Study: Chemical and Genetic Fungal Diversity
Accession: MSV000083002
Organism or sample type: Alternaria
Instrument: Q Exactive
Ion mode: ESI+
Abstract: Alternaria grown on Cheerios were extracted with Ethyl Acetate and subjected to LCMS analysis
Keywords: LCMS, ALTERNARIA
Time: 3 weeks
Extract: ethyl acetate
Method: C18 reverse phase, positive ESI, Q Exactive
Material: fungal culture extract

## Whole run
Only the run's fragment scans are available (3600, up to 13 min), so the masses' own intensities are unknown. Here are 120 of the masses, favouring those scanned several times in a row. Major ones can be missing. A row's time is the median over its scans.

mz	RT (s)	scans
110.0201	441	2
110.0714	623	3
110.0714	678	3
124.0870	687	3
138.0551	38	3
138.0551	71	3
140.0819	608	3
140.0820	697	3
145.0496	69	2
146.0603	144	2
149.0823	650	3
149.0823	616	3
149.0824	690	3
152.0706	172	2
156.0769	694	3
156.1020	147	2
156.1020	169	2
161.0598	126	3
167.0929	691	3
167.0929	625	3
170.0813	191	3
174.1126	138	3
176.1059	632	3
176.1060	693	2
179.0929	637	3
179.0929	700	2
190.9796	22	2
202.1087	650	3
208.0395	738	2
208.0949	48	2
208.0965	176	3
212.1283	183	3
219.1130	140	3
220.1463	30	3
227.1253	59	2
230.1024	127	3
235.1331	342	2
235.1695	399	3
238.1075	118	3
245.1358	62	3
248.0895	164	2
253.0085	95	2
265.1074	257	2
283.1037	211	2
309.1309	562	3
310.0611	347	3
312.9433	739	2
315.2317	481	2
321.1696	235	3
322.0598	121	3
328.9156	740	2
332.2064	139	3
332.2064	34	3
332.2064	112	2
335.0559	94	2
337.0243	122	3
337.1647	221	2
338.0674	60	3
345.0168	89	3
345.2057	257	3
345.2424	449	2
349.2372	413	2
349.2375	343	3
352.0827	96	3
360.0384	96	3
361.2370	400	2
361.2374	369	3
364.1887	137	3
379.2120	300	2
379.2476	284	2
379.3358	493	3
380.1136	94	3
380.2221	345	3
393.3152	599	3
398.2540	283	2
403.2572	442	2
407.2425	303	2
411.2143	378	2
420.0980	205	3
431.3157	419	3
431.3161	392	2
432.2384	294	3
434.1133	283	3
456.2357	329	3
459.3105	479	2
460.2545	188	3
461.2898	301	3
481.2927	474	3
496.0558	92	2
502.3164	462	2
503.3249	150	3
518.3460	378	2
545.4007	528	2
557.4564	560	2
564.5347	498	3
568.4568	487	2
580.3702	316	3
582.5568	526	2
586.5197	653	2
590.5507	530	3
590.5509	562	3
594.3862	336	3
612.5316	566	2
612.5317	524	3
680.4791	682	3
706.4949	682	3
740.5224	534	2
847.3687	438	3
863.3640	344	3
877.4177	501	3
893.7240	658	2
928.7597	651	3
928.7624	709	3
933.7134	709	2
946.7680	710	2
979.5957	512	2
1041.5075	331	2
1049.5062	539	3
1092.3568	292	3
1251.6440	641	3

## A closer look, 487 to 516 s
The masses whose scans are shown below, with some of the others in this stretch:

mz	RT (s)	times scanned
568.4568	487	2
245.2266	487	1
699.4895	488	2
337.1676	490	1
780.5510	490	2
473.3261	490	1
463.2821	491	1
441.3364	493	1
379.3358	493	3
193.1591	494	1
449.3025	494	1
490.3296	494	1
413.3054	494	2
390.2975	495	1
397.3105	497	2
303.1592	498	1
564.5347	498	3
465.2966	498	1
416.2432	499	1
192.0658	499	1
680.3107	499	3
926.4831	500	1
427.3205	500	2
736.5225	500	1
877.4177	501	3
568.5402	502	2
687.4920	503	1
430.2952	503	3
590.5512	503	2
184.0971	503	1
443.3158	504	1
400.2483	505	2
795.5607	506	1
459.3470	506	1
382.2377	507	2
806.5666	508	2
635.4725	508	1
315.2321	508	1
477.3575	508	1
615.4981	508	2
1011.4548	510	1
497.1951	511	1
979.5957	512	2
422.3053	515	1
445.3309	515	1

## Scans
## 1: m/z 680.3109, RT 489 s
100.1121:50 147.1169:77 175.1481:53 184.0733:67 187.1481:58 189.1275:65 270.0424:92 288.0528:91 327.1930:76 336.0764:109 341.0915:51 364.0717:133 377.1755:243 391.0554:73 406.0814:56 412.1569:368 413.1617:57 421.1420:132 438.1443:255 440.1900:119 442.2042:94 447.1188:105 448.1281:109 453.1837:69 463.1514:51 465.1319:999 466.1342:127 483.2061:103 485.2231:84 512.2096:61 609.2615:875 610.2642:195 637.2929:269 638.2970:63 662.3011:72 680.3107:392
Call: Small ions: 147.1169 C11H15+, 100.1121 C6H14N+.

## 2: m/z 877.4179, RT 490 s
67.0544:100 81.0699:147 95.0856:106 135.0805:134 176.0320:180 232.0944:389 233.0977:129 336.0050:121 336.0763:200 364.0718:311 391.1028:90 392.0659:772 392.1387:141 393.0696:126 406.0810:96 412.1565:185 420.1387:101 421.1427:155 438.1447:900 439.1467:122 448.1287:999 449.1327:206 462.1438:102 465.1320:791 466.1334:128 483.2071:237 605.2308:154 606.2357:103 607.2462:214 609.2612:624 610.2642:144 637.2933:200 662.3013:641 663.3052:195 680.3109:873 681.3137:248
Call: Small ions: 135.0805 C9H11O+, 95.0856 C7H11+, 81.0699 C6H9+, 67.0544 C5H7+.

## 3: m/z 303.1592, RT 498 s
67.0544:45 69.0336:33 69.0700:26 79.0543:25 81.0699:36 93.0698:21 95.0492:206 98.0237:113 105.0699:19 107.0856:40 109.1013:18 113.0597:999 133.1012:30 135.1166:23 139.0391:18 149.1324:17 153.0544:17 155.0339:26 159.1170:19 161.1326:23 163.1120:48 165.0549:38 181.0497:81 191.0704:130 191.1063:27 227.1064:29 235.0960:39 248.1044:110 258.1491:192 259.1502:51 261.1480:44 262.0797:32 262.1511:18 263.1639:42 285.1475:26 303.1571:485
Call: Composition C18H23O4+; not identified further.
Annotated peaks:
- 303.1571 C18H23O4+ precursor
- 261.1480 C16H21O3+ (loss of C2H2O)
- 248.1044 C14H16O4+•
- 191.0704 C11H11O3+ (loss of C7H12O)
- 181.0497 C9H9O4+ (loss of C9H14)
- 163.1120 C11H15O+ (loss of C7H8O3)
- 113.0597 C6H9O2+ (loss of C12H14O2)
- 95.0492 C6H7O+
- 67.0544 C5H7+

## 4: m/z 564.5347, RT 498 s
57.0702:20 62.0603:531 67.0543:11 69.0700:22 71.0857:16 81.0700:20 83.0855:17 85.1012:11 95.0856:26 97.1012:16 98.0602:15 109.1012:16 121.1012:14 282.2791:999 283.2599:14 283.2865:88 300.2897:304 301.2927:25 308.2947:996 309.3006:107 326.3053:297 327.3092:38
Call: C36H70NO3+; most likely C36H69NO3 as [M+H]+. No structure assigned.
Annotated peaks:
- 326.3053 C20H40NO2+
- 308.2947 C20H38NO+
- 300.2897 C18H38NO2+
- 282.2791 C18H36NO+
- 62.0603 C2H8NO+
Chance of each structure for C36H69NO3 [M+H]+:
- N-hexadecanoyl-N-(2-hydroxyethyl)octadec-9-enamide, CCCCCCCCC=CCCCCCCCC(=O)N(CCO)C(=O)CCCCCCCCCCCCCCC 0.19
- CCCCCCCCC=CCCCCCCCC(=O)NCCOC(=O)CCCCCCCCCCCCCCC (in silico) 0.10
- CCCCCCCCC=CCCCCCCCC(=O)OCCNC(=O)CCCCCCCCCCCCCCC (in silico) 0.07
- none of these 0.64

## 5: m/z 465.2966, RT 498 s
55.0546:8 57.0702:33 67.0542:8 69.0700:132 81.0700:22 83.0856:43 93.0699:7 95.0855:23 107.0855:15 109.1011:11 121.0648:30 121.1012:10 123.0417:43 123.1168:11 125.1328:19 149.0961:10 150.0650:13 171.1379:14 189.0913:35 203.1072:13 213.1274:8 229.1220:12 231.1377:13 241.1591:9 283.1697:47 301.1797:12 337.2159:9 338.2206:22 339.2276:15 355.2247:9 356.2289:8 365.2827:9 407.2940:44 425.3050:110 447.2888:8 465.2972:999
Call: C28H42NaO4+; most likely C28H42O4 as [M+Na]+. No structure assigned.
Annotated peaks:
- 465.2972 C28H42NaO4+ precursor
- 447.2888 C28H40NaO3+ (loss of H2O)
- 425.3050 C28H41O3+ (loss of HNaO)
- 407.2940 C28H39O2+
- 365.2827 C24H38NaO+ (loss of C4H4O3)
- 355.2247 C21H32NaO3+ (loss of C7H10O)
- 337.2159 C23H29O2+
- 301.1797 C19H25O3+ (loss of C9H17NaO)
- 283.1697 C19H23O2+ (loss of C9H19NaO2)
- 241.1591 C17H21O+
- 231.1377 C15H19O2+
- 229.1220 C15H17O2+
- 213.1274 C15H17O+
- 203.1072 C13H15O2+
- 189.0913 C12H13O2+
- 171.1379 C10H19O2+
- 149.0961 C10H13O+
- 125.1328 C9H17+
- 123.1168 C9H15+
- 123.0417 C5H8NaO2+
- 121.1012 C9H13+
- 121.0648 C8H9O+
- 109.1011 C8H13+
- 107.0855 C8H11+
- 95.0855 C7H11+
- 93.0699 C7H9+
- 83.0856 C6H11+
- 81.0700 C6H9+
- 69.0700 C5H9+
- 67.0542 C5H7+
- 57.0702 C4H9+
- 55.0546 C4H7+

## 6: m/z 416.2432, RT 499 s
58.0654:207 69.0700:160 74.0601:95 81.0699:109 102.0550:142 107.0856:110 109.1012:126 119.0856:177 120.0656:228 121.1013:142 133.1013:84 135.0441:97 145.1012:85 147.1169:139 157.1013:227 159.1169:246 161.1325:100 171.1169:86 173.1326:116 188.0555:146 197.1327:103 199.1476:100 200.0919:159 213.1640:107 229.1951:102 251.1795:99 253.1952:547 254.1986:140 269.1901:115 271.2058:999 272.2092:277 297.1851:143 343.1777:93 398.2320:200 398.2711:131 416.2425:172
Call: C24H34NO5+; most likely C24H33NO5 as [M+H]+. No structure assigned.
Annotated peaks:
- 416.2425 C24H34NO5+ precursor
- 398.2320 C24H32NO4+ (loss of H2O)
- 297.1851 C20H25O2+ (loss of C4H9NO3)
- 271.2058 C19H27O+ (loss of C5H7NO4)
- 269.1901 C19H25O+ (loss of C5H9NO4)
- 253.1952 C19H25+ (loss of C5H9NO5)
- 251.1795 C19H23+ (loss of C5H11NO5)
- 229.1951 C17H25+ (loss of C7H9NO5)
- 213.1640 C16H21+
- 200.0919 C9H14NO4+
- 199.1476 C15H19+
- 197.1327 C15H17+
- 188.0555 C7H10NO5+
- 173.1326 C13H17+
- 171.1169 C13H15+
- 161.1325 C12H17+
- 159.1169 C12H15+
- 157.1013 C12H13+
- 147.1169 C11H15+
- 145.1012 C11H13+
- 135.0441 C8H7O2+
- 133.1013 C10H13+
- 121.1013 C9H13+
- 120.0656 C4H10NO3+
- 119.0856 C9H11+
- 109.1012 C8H13+
- 107.0856 C8H11+
- 102.0550 C4H8NO2+
- 81.0699 C6H9+
- 74.0601 C3H8NO+
- 69.0700 C5H9+
- 58.0654 C3H8N+

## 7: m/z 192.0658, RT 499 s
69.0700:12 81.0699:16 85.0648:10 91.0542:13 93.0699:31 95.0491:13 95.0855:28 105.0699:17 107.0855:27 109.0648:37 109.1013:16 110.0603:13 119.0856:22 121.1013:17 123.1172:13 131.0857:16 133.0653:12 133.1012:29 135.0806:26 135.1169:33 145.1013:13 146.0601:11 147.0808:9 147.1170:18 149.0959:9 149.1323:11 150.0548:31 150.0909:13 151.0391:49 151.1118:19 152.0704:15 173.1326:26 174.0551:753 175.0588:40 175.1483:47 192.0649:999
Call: Ion formula probably C10H10NO3+. The call may need more than this one scan.
Annotated peaks:
- 192.0649 C10H10NO3+ precursor
- 174.0551 C10H8NO2+ (loss of H2O)
- 151.0391 C8H7O3+ (loss of C2H3N)
- 150.0548 C8H8NO2+ (loss of C2H2O)
- 109.0648 C7H9O+ (loss of C3HNO2)
- 93.0699 C7H9+ (loss of C3HNO3)

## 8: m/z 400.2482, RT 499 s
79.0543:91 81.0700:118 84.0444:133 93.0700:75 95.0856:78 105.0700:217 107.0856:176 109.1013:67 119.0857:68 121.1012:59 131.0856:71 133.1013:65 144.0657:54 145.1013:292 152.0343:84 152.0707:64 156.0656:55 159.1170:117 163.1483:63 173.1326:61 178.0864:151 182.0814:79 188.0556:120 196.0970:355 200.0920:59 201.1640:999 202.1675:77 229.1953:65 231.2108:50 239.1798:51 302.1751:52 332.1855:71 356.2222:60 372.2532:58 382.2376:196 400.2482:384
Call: Tentative: Altersetin (C24H33NO4, [M+H]+), CC(O)C1N=C(O)C(=C(O)C2(C)C(C=CC=CC)C=CC3CC(C)CCC32)C1=O, or a close isomer. The isomer CC=CC=CC1C=CC2CC(C)CCC2C1(C)C(=O)c1c(O)[nH]c(C(C)O)c1O fits about as well.
Annotated peaks:
- 400.2482 C24H34NO4+ precursor
- 382.2376 C24H32NO3+ (loss of H2O)
- 332.1855 C19H26NO4+ (loss of C5H8)
- 302.1751 C18H24NO3+ (loss of C6H10O)
- 201.1640 C15H21+ (loss of C9H13NO4)
- 196.0970 C10H14NO3+
- 182.0814 C9H12NO3+
- 178.0864 C10H12NO2+
- 173.1326 C13H17+
- 163.1483 C12H19+
- 159.1170 C12H15+
- 156.0656 C7H10NO3+
- 152.0707 C8H10NO2+
- 152.0343 C7H6NO3+
- 145.1013 C11H13+
- 133.1013 C10H13+
- 131.0856 C10H11+
- 121.1012 C9H13+
- 119.0857 C9H11+
- 109.1013 C8H13+
- 107.0856 C8H11+
- 105.0700 C8H9+
- 95.0856 C7H11+
- 93.0700 C7H9+
- 84.0444 C4H6NO+
- 81.0700 C6H9+
- 79.0543 C6H7+

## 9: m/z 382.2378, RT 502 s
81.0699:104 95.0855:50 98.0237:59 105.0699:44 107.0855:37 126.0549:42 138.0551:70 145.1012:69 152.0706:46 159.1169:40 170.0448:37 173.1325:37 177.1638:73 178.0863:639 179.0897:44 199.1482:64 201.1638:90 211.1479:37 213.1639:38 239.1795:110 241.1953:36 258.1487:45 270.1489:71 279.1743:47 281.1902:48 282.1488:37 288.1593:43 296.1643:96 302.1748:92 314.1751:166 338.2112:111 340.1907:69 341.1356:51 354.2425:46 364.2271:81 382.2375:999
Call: Composition C24H32NO3+; not identified further.
Annotated peaks:
- 382.2375 C24H32NO3+ precursor
- 364.2271 C24H30NO2+ (loss of H2O)
- 354.2425 C23H32NO2+ (loss of CO)
- 340.1907 C21H26NO3+ (loss of C3H6)
- 338.2112 C22H28NO2+ (loss of C2H4O)
- 314.1751 C19H24NO3+ (loss of C5H8)
- 302.1748 C18H24NO3+ (loss of C6H8)
- 296.1643 C19H22NO2+ (loss of C5H10O)
- 288.1593 C17H22NO3+ (loss of C7H10)
- 282.1488 C18H20NO2+ (loss of C6H12O)
- 281.1902 C20H25O+ (loss of C4H7NO2)
- 279.1743 C20H23O+ (loss of C4H9NO2)
- 270.1489 C17H20NO2+ (loss of C7H12O)
- 258.1487 C16H20NO2+ (loss of C8H12O)
- 241.1953 C18H25+ (loss of C6H7NO3)
- 239.1795 C18H23+ (loss of C6H9NO3)
- 213.1639 C16H21+ (loss of C8H11NO3)
- 211.1479 C16H19+ (loss of C8H13NO3)
- 201.1638 C15H21+ (loss of C9H11NO3)
- 199.1482 C15H19+ (loss of C9H13NO3)
- 178.0863 C10H12NO2+
- 177.1638 C13H21+
- 173.1325 C13H17+
- 159.1169 C12H15+
- 152.0706 C8H10NO2+
- 145.1012 C11H13+
- 138.0551 C7H8NO2+
- 126.0549 C6H8NO2+
- 107.0855 C8H11+
- 105.0699 C8H9+
- 98.0237 C4H4NO2+
- 95.0855 C7H11+
- 81.0699 C6H9+

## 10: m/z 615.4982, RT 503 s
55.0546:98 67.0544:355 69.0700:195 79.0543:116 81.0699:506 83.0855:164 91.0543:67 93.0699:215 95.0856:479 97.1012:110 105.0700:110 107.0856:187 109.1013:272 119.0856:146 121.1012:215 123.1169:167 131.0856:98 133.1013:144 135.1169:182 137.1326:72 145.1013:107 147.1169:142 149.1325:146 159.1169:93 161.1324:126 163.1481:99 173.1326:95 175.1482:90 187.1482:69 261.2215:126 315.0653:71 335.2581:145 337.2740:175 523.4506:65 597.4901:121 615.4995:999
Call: Composition C39H67O5+; not identified further. Class: Glycerolipids.
Annotated peaks:
- 615.4995 C39H67O5+ precursor
- 597.4901 C39H65O4+ (loss of H2O)
- 523.4506 C36H59O2+ (loss of C3H8O3)
- 337.2740 C21H37O3+
- 335.2581 C21H35O3+
- 261.2215 C18H29O+
- 187.1482 C14H19+
- 175.1482 C13H19+
- 173.1326 C13H17+
- 163.1481 C12H19+
- 161.1324 C12H17+
- 159.1169 C12H15+
- 149.1325 C11H17+
- 147.1169 C11H15+
- 145.1013 C11H13+
- 137.1326 C10H17+
- 135.1169 C10H15+
- 133.1013 C10H13+
- 131.0856 C10H11+
- 123.1169 C9H15+
- 121.1012 C9H13+
- 119.0856 C9H11+
- 109.1013 C8H13+
- 107.0856 C8H11+
- 105.0700 C8H9+
- 97.1012 C7H13+
- 95.0856 C7H11+
- 93.0699 C7H9+
- 91.0543 C7H7+
- 83.0855 C6H11+
- 81.0699 C6H9+
- 79.0543 C6H7+
- 69.0700 C5H9+
- 67.0544 C5H7+
- 55.0546 C4H7+

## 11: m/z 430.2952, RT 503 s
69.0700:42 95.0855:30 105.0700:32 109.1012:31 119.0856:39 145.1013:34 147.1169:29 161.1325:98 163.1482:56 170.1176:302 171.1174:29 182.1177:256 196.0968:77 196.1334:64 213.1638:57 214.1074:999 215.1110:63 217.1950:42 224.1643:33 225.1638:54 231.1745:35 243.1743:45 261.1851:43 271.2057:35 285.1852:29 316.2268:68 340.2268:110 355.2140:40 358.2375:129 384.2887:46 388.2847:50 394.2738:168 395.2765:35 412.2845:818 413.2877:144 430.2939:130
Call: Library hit: CCC(C)c1c(O)c(C(=O)C2C3C(C)CC(C)CC3C=CC2C2(C)OC2C)c(O)n1C; C26H39NO4; [M+H]+.
Annotated peaks:
- 430.2939 C26H40NO4+ precursor
- 412.2845 C26H38NO3+ (loss of H2O)
- 394.2738 C26H36NO2+ (loss of 2 H2O)
- 388.2847 C24H38NO3+ (loss of C2H2O)
- 384.2887 C25H38NO2+ (loss of CH2O2)
- 358.2375 C22H32NO3+ (loss of C4H8O)
- 340.2268 C22H30NO2+ (loss of C4H10O2)
- 316.2268 C20H30NO2+ (loss of C6H10O2)
- 285.1852 C19H25O2+ (loss of C7H15NO2)
- 261.1851 C17H25O2+ (loss of C9H15NO2)
- 243.1743 C17H23O+ (loss of C9H17NO3)
- 231.1745 C16H23O+ (loss of C10H17NO3)
- 225.1638 C17H21+
- 224.1643 C13H22NO2+
- 217.1950 C16H25+
- 214.1074 C10H16NO4+
- 213.1638 C16H21+
- 196.1334 C11H18NO2+
- 196.0968 C10H14NO3+
- 182.1177 C10H16NO2+
- 171.1174 C13H15+
- 170.1176 C9H16NO2+
- 163.1482 C12H19+
- 161.1325 C12H17+
- 147.1169 C11H15+
- 145.1013 C11H13+
- 119.0856 C9H11+
- 109.1012 C8H13+
- 105.0700 C8H9+
- 95.0855 C7H11+
- 69.0700 C5H9+

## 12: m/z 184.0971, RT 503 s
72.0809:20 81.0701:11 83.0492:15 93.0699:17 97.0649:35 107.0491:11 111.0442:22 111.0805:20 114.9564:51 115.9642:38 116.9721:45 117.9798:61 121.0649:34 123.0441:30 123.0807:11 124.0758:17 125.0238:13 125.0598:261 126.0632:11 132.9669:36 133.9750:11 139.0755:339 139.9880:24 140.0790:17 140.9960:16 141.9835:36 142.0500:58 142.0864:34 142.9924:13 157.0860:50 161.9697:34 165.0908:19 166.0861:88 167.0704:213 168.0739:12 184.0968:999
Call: Composition C9H14NO3+; not identified further.
Annotated peaks:
- 184.0968 C9H14NO3+ precursor
- 167.0704 C9H11O3+ (loss of NH3)
- 166.0861 C9H12NO2+ (loss of H2O)
- 157.0860 C8H13O3+ (loss of HCN)
- 142.0864 C7H12NO2+ (loss of C2H2O)
- 142.0500 C6H8NO3+ (loss of C3H6)
- 139.0755 C8H11O2+ (loss of CH3NO)
- 125.0598 C7H9O2+ (loss of C2H5NO)
- 124.0758 C7H10NO+ (loss of C2H4O2)
- 123.0441 C7H7O2+ (loss of C2H7NO)
- 121.0649 C8H9O+ (loss of CH5NO2)
- 111.0805 C7H11O+ (loss of C2H3NO2)
- 111.0442 C6H7O2+ (loss of C3H7NO)
- 97.0649 C6H9O+ (loss of C3H5NO2)
- 93.0699 C7H9+ (loss of C2H5NO3)
- 83.0492 C5H7O+ (loss of C4H7NO2)
- 72.0809 C4H10N+ (loss of C5H4O3)

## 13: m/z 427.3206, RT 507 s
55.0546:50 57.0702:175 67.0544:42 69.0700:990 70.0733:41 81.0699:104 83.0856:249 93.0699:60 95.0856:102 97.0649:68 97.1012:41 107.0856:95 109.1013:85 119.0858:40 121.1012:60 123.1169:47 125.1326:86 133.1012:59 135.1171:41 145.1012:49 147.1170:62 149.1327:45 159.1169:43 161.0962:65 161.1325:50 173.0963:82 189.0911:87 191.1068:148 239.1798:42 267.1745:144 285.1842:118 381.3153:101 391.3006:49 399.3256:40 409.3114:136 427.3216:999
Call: C28H43O3+; most likely C28H42O3 as [M+H]+. No structure assigned. Class: Steroids and steroid derivatives.
Annotated peaks:
- 427.3216 C28H43O3+ precursor
- 409.3114 C28H41O2+ (loss of H2O)
- 399.3256 C27H43O2+ (loss of CO)
- 391.3006 C28H39O+ (loss of 2 H2O)
- 381.3153 C27H41O+ (loss of CH2O2)
- 285.1842 C19H25O2+ (loss of C9H18O)
- 267.1745 C19H23O+ (loss of C9H20O2)
- 239.1798 C18H23+ (loss of C10H20O3)
- 191.1068 C12H15O2+
- 189.0911 C12H13O2+
- 173.0963 C12H13O+
- 161.1325 C12H17+
- 161.0962 C11H13O+
- 159.1169 C12H15+
- 149.1327 C11H17+
- 147.1170 C11H15+
- 145.1012 C11H13+
- 135.1171 C10H15+
- 133.1012 C10H13+
- 125.1326 C9H17+
- 123.1169 C9H15+
- 121.1012 C9H13+
- 119.0858 C9H11+
- 109.1013 C8H13+
- 107.0856 C8H11+
- 97.1012 C7H13+
- 97.0649 C6H9O+
- 95.0856 C7H11+
- 93.0699 C7H9+
- 83.0856 C6H11+
- 81.0699 C6H9+
- 69.0700 C5H9+
- 67.0544 C5H7+
- 57.0702 C4H9+
- 55.0546 C4H7+
Chance of each structure for C28H42O3 [M+H]+:
- 5,8-Epidioxyergosta-6,9(11),22-trien-3-ol, CC(C)C(C)C=CC(C)C1CCC2C34C=CC5(CC(O)CCC5(C)C3=CCC12C)OO4 0.07
- CC(C)C(C)C=CC(C)C1CCC2C3C(=O)C4OC45CC(O)CCC5(C)C3=CCC12C 0.06
- none of these 0.87

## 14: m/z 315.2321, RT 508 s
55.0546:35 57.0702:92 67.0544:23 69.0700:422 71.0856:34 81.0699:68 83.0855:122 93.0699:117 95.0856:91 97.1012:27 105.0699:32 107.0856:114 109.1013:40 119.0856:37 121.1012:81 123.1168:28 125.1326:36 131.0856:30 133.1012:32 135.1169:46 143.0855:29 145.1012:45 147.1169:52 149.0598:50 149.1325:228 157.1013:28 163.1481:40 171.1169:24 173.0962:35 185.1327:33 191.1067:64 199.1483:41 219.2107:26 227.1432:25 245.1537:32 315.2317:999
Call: Composition C21H31O2+; not identified further.
Annotated peaks:
- 315.2317 C21H31O2+ precursor
- 245.1537 C16H21O2+ (loss of C5H10)
- 227.1432 C16H19O+ (loss of C5H12O)
- 219.2107 C16H27+ (loss of C5H4O2)
- 199.1483 C15H19+ (loss of C6H12O2)
- 191.1067 C12H15O2+ (loss of C9H16)
- 185.1327 C14H17+ (loss of C7H14O2)
- 173.0962 C12H13O+ (loss of C9H18O)
- 171.1169 C13H15+ (loss of C8H16O2)
- 163.1481 C12H19+ (loss of C9H12O2)
- 157.1013 C12H13+ (loss of C9H18O2)
- 149.1325 C11H17+ (loss of C10H14O2)
- 149.0598 C9H9O2+ (loss of C12H22)
- 147.1169 C11H15+ (loss of C10H16O2)
- 145.1012 C11H13+ (loss of C10H18O2)
- 143.0855 C11H11+ (loss of C10H20O2)
- 135.1169 C10H15+ (loss of C11H16O2)
- 133.1012 C10H13+ (loss of C11H18O2)
- 131.0856 C10H11+ (loss of C11H20O2)
- 125.1326 C9H17+ (loss of C12H14O2)
- 123.1168 C9H15+ (loss of C12H16O2)
- 121.1012 C9H13+ (loss of C12H18O2)
- 119.0856 C9H11+ (loss of C12H20O2)
- 109.1013 C8H13+
- 107.0856 C8H11+
- 105.0699 C8H9+
- 97.1012 C7H13+
- 95.0856 C7H11+
- 93.0699 C7H9+
- 83.0855 C6H11+
- 81.0699 C6H9+
- 71.0856 C5H11+
- 69.0700 C5H9+
- 67.0544 C5H7+
- 57.0702 C4H9+
- 55.0546 C4H7+

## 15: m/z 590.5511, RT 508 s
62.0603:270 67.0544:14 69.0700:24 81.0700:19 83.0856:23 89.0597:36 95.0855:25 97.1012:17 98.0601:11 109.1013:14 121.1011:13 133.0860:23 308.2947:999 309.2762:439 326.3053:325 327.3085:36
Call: C38H72NO3+; most likely C38H71NO3 as [M+H]+. No structure assigned.
Annotated peaks:
- 326.3053 C20H40NO2+
- 308.2947 C20H38NO+
- 62.0603 C2H8NO+
Chance of each structure for C38H71NO3 [M+H]+:
- 2-[(9Z)-octadecenoylamino]ethyl (9Z)-octadecenoate, CCCCCCCCC=CCCCCCCCC(=O)NCCOC(=O)CCCCCCCC=CCCCCCCCC 0.48
- N-(2-hydroxyethyl)-N-[(Z)-octadec-9-enoyl]octadec-9-enamide, CCCCCCCCC=CCCCCCCCC(=O)N(CCO)C(=O)CCCCCCCC=CCCCCCCCC 0.17
- none of these 0.35

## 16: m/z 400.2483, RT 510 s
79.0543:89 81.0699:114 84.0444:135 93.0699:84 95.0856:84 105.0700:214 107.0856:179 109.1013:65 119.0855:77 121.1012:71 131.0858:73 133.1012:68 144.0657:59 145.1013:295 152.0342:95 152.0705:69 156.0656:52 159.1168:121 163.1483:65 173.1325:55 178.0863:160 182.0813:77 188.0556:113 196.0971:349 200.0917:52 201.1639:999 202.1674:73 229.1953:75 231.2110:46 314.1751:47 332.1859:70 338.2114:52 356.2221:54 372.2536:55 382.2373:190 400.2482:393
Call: [M+H]+ of Altersetin (C24H33NO4); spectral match. CC=CC=CC1C=CC2CC(C)CCC2C1(C)C(O)=C1C(=O)C(C(C)O)N=C1O Could also be CC=CC=CC1C=CC2CC(C)CCC2C1(C)C(=O)c1c(O)[nH]c(C(C)O)c1O.
Annotated peaks:
- 400.2482 C24H34NO4+ precursor
- 382.2373 C24H32NO3+ (loss of H2O)
- 338.2114 C22H28NO2+ (loss of C2H6O2)
- 332.1859 C19H26NO4+ (loss of C5H8)
- 314.1751 C19H24NO3+ (loss of C5H10O)
- 201.1639 C15H21+ (loss of C9H13NO4)
- 196.0971 C10H14NO3+
- 182.0813 C9H12NO3+
- 178.0863 C10H12NO2+
- 173.1325 C13H17+
- 163.1483 C12H19+
- 159.1168 C12H15+
- 156.0656 C7H10NO3+
- 152.0705 C8H10NO2+
- 152.0342 C7H6NO3+
- 145.1013 C11H13+
- 133.1012 C10H13+
- 131.0858 C10H11+
- 121.1012 C9H13+
- 119.0855 C9H11+
- 109.1013 C8H13+
- 107.0856 C8H11+
- 105.0700 C8H9+
- 95.0856 C7H11+
- 93.0699 C7H9+
- 84.0444 C4H6NO+
- 81.0699 C6H9+
- 79.0543 C6H7+

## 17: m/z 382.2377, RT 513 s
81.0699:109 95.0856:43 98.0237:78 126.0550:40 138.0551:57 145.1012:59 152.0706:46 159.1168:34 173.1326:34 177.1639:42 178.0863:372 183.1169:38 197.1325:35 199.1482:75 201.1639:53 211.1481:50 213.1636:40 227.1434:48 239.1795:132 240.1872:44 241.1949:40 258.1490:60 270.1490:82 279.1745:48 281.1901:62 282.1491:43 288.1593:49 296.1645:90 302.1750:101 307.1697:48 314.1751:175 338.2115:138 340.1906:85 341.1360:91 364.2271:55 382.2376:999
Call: Composition C24H32NO3+; not identified further.
Annotated peaks:
- 382.2376 C24H32NO3+ precursor
- 364.2271 C24H30NO2+ (loss of H2O)
- 340.1906 C21H26NO3+ (loss of C3H6)
- 338.2115 C22H28NO2+ (loss of C2H4O)
- 314.1751 C19H24NO3+ (loss of C5H8)
- 307.1697 C21H23O2+ (loss of C3H9NO)
- 302.1750 C18H24NO3+ (loss of C6H8)
- 296.1645 C19H22NO2+ (loss of C5H10O)
- 288.1593 C17H22NO3+ (loss of C7H10)
- 282.1491 C18H20NO2+ (loss of C6H12O)
- 281.1901 C20H25O+ (loss of C4H7NO2)
- 279.1745 C20H23O+ (loss of C4H9NO2)
- 270.1490 C17H20NO2+ (loss of C7H12O)
- 258.1490 C16H20NO2+ (loss of C8H12O)
- 241.1949 C18H25+ (loss of C6H7NO3)
- 240.1872 C18H24+•
- 239.1795 C18H23+ (loss of C6H9NO3)
- 227.1434 C16H19O+ (loss of C8H13NO2)
- 213.1636 C16H21+ (loss of C8H11NO3)
- 211.1481 C16H19+ (loss of C8H13NO3)
- 201.1639 C15H21+ (loss of C9H11NO3)
- 199.1482 C15H19+ (loss of C9H13NO3)
- 197.1325 C15H17+ (loss of C9H15NO3)
- 183.1169 C14H15+ (loss of C10H17NO3)
- 178.0863 C10H12NO2+
- 177.1639 C13H21+
- 173.1326 C13H17+
- 159.1168 C12H15+
- 152.0706 C8H10NO2+
- 145.1012 C11H13+
- 138.0551 C7H8NO2+
- 126.0550 C6H8NO2+
- 98.0237 C4H4NO2+
- 95.0856 C7H11+
- 81.0699 C6H9+

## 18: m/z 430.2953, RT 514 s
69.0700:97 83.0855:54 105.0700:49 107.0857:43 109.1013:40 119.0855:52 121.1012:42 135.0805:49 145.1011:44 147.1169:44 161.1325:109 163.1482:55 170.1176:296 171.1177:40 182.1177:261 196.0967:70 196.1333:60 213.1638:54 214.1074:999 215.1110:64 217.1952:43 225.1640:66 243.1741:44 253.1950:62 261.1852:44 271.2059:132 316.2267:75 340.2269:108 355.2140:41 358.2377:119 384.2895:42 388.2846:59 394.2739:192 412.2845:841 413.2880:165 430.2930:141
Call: C26H39NO4, [M+H]+, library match (level 2). SMILES CCC(C)c1c(O)c(C(=O)C2C3C(C)CC(C)CC3C=CC2C2(C)OC2C)c(O)n1C.
Annotated peaks:
- 430.2930 C26H40NO4+ precursor
- 412.2845 C26H38NO3+ (loss of H2O)
- 394.2739 C26H36NO2+ (loss of 2 H2O)
- 388.2846 C24H38NO3+ (loss of C2H2O)
- 384.2895 C25H38NO2+ (loss of CH2O2)
- 358.2377 C22H32NO3+ (loss of C4H8O)
- 340.2269 C22H30NO2+ (loss of C4H10O2)
- 316.2267 C20H30NO2+ (loss of C6H10O2)
- 261.1852 C17H25O2+ (loss of C9H15NO2)
- 243.1741 C17H23O+ (loss of C9H17NO3)
- 225.1640 C17H21+
- 217.1952 C16H25+
- 214.1074 C10H16NO4+
- 213.1638 C16H21+
- 196.1333 C11H18NO2+
- 196.0967 C10H14NO3+
- 182.1177 C10H16NO2+
- 171.1177 C13H15+
- 170.1176 C9H16NO2+
- 163.1482 C12H19+
- 161.1325 C12H17+
- 147.1169 C11H15+
- 145.1011 C11H13+
- 121.1012 C9H13+
- 119.0855 C9H11+
- 109.1013 C8H13+
- 107.0857 C8H11+
- 105.0700 C8H9+
- 69.0700 C5H9+

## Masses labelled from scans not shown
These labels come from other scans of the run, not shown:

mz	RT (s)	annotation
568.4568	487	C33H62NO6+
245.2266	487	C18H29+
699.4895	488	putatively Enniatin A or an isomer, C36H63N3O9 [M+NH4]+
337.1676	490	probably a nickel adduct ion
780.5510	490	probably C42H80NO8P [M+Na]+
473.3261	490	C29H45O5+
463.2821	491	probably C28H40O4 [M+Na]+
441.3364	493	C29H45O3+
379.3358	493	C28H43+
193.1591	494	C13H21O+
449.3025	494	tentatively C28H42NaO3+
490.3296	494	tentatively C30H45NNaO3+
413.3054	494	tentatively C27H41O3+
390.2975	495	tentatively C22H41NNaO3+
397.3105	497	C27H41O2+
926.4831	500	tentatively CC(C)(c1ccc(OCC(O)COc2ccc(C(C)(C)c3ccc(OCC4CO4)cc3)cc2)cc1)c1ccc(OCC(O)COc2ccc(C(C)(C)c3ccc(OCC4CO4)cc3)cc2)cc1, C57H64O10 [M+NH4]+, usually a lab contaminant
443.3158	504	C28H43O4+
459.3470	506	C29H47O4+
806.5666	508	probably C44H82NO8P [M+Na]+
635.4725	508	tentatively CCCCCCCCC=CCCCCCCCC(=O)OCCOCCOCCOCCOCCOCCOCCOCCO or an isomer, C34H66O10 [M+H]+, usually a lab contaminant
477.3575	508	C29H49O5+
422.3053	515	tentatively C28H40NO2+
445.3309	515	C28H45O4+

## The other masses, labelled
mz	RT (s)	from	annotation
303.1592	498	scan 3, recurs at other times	C18H23O4+ (perhaps background, or a peak's tail)
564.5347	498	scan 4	probably C36H69NO3 [M+H]+
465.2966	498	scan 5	probably C28H42O4 [M+Na]+
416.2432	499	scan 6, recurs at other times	probably C24H33NO5 [M+H]+ (perhaps background, or a peak's tail)
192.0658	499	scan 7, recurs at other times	tentatively C10H10NO3+ (perhaps background, or a peak's tail)
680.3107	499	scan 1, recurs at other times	unlabelled (perhaps background, or a peak's tail)
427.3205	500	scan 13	probably C28H42O3 [M+H]+
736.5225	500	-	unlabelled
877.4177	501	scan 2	unlabelled
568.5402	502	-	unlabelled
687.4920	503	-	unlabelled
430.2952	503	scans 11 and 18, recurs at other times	putatively CCC(C)c1c(O)c(C(=O)C2C3C(C)CC(C)CC3C=CC2C2(C)OC2C)c(O)n1C, C26H39NO4 [M+H]+ (perhaps background, or a peak's tail)
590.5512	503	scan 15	probably C38H71NO3 [M+H]+
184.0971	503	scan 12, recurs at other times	C9H14NO3+ (perhaps background, or a peak's tail)
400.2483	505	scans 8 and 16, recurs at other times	putatively Altersetin or an isomer, C24H33NO4 [M+H]+ (perhaps background, or a peak's tail)
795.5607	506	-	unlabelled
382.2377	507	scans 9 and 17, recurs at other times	C24H32NO3+ (perhaps background, or a peak's tail)
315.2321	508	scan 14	C21H31O2+
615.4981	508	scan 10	C39H67O5+
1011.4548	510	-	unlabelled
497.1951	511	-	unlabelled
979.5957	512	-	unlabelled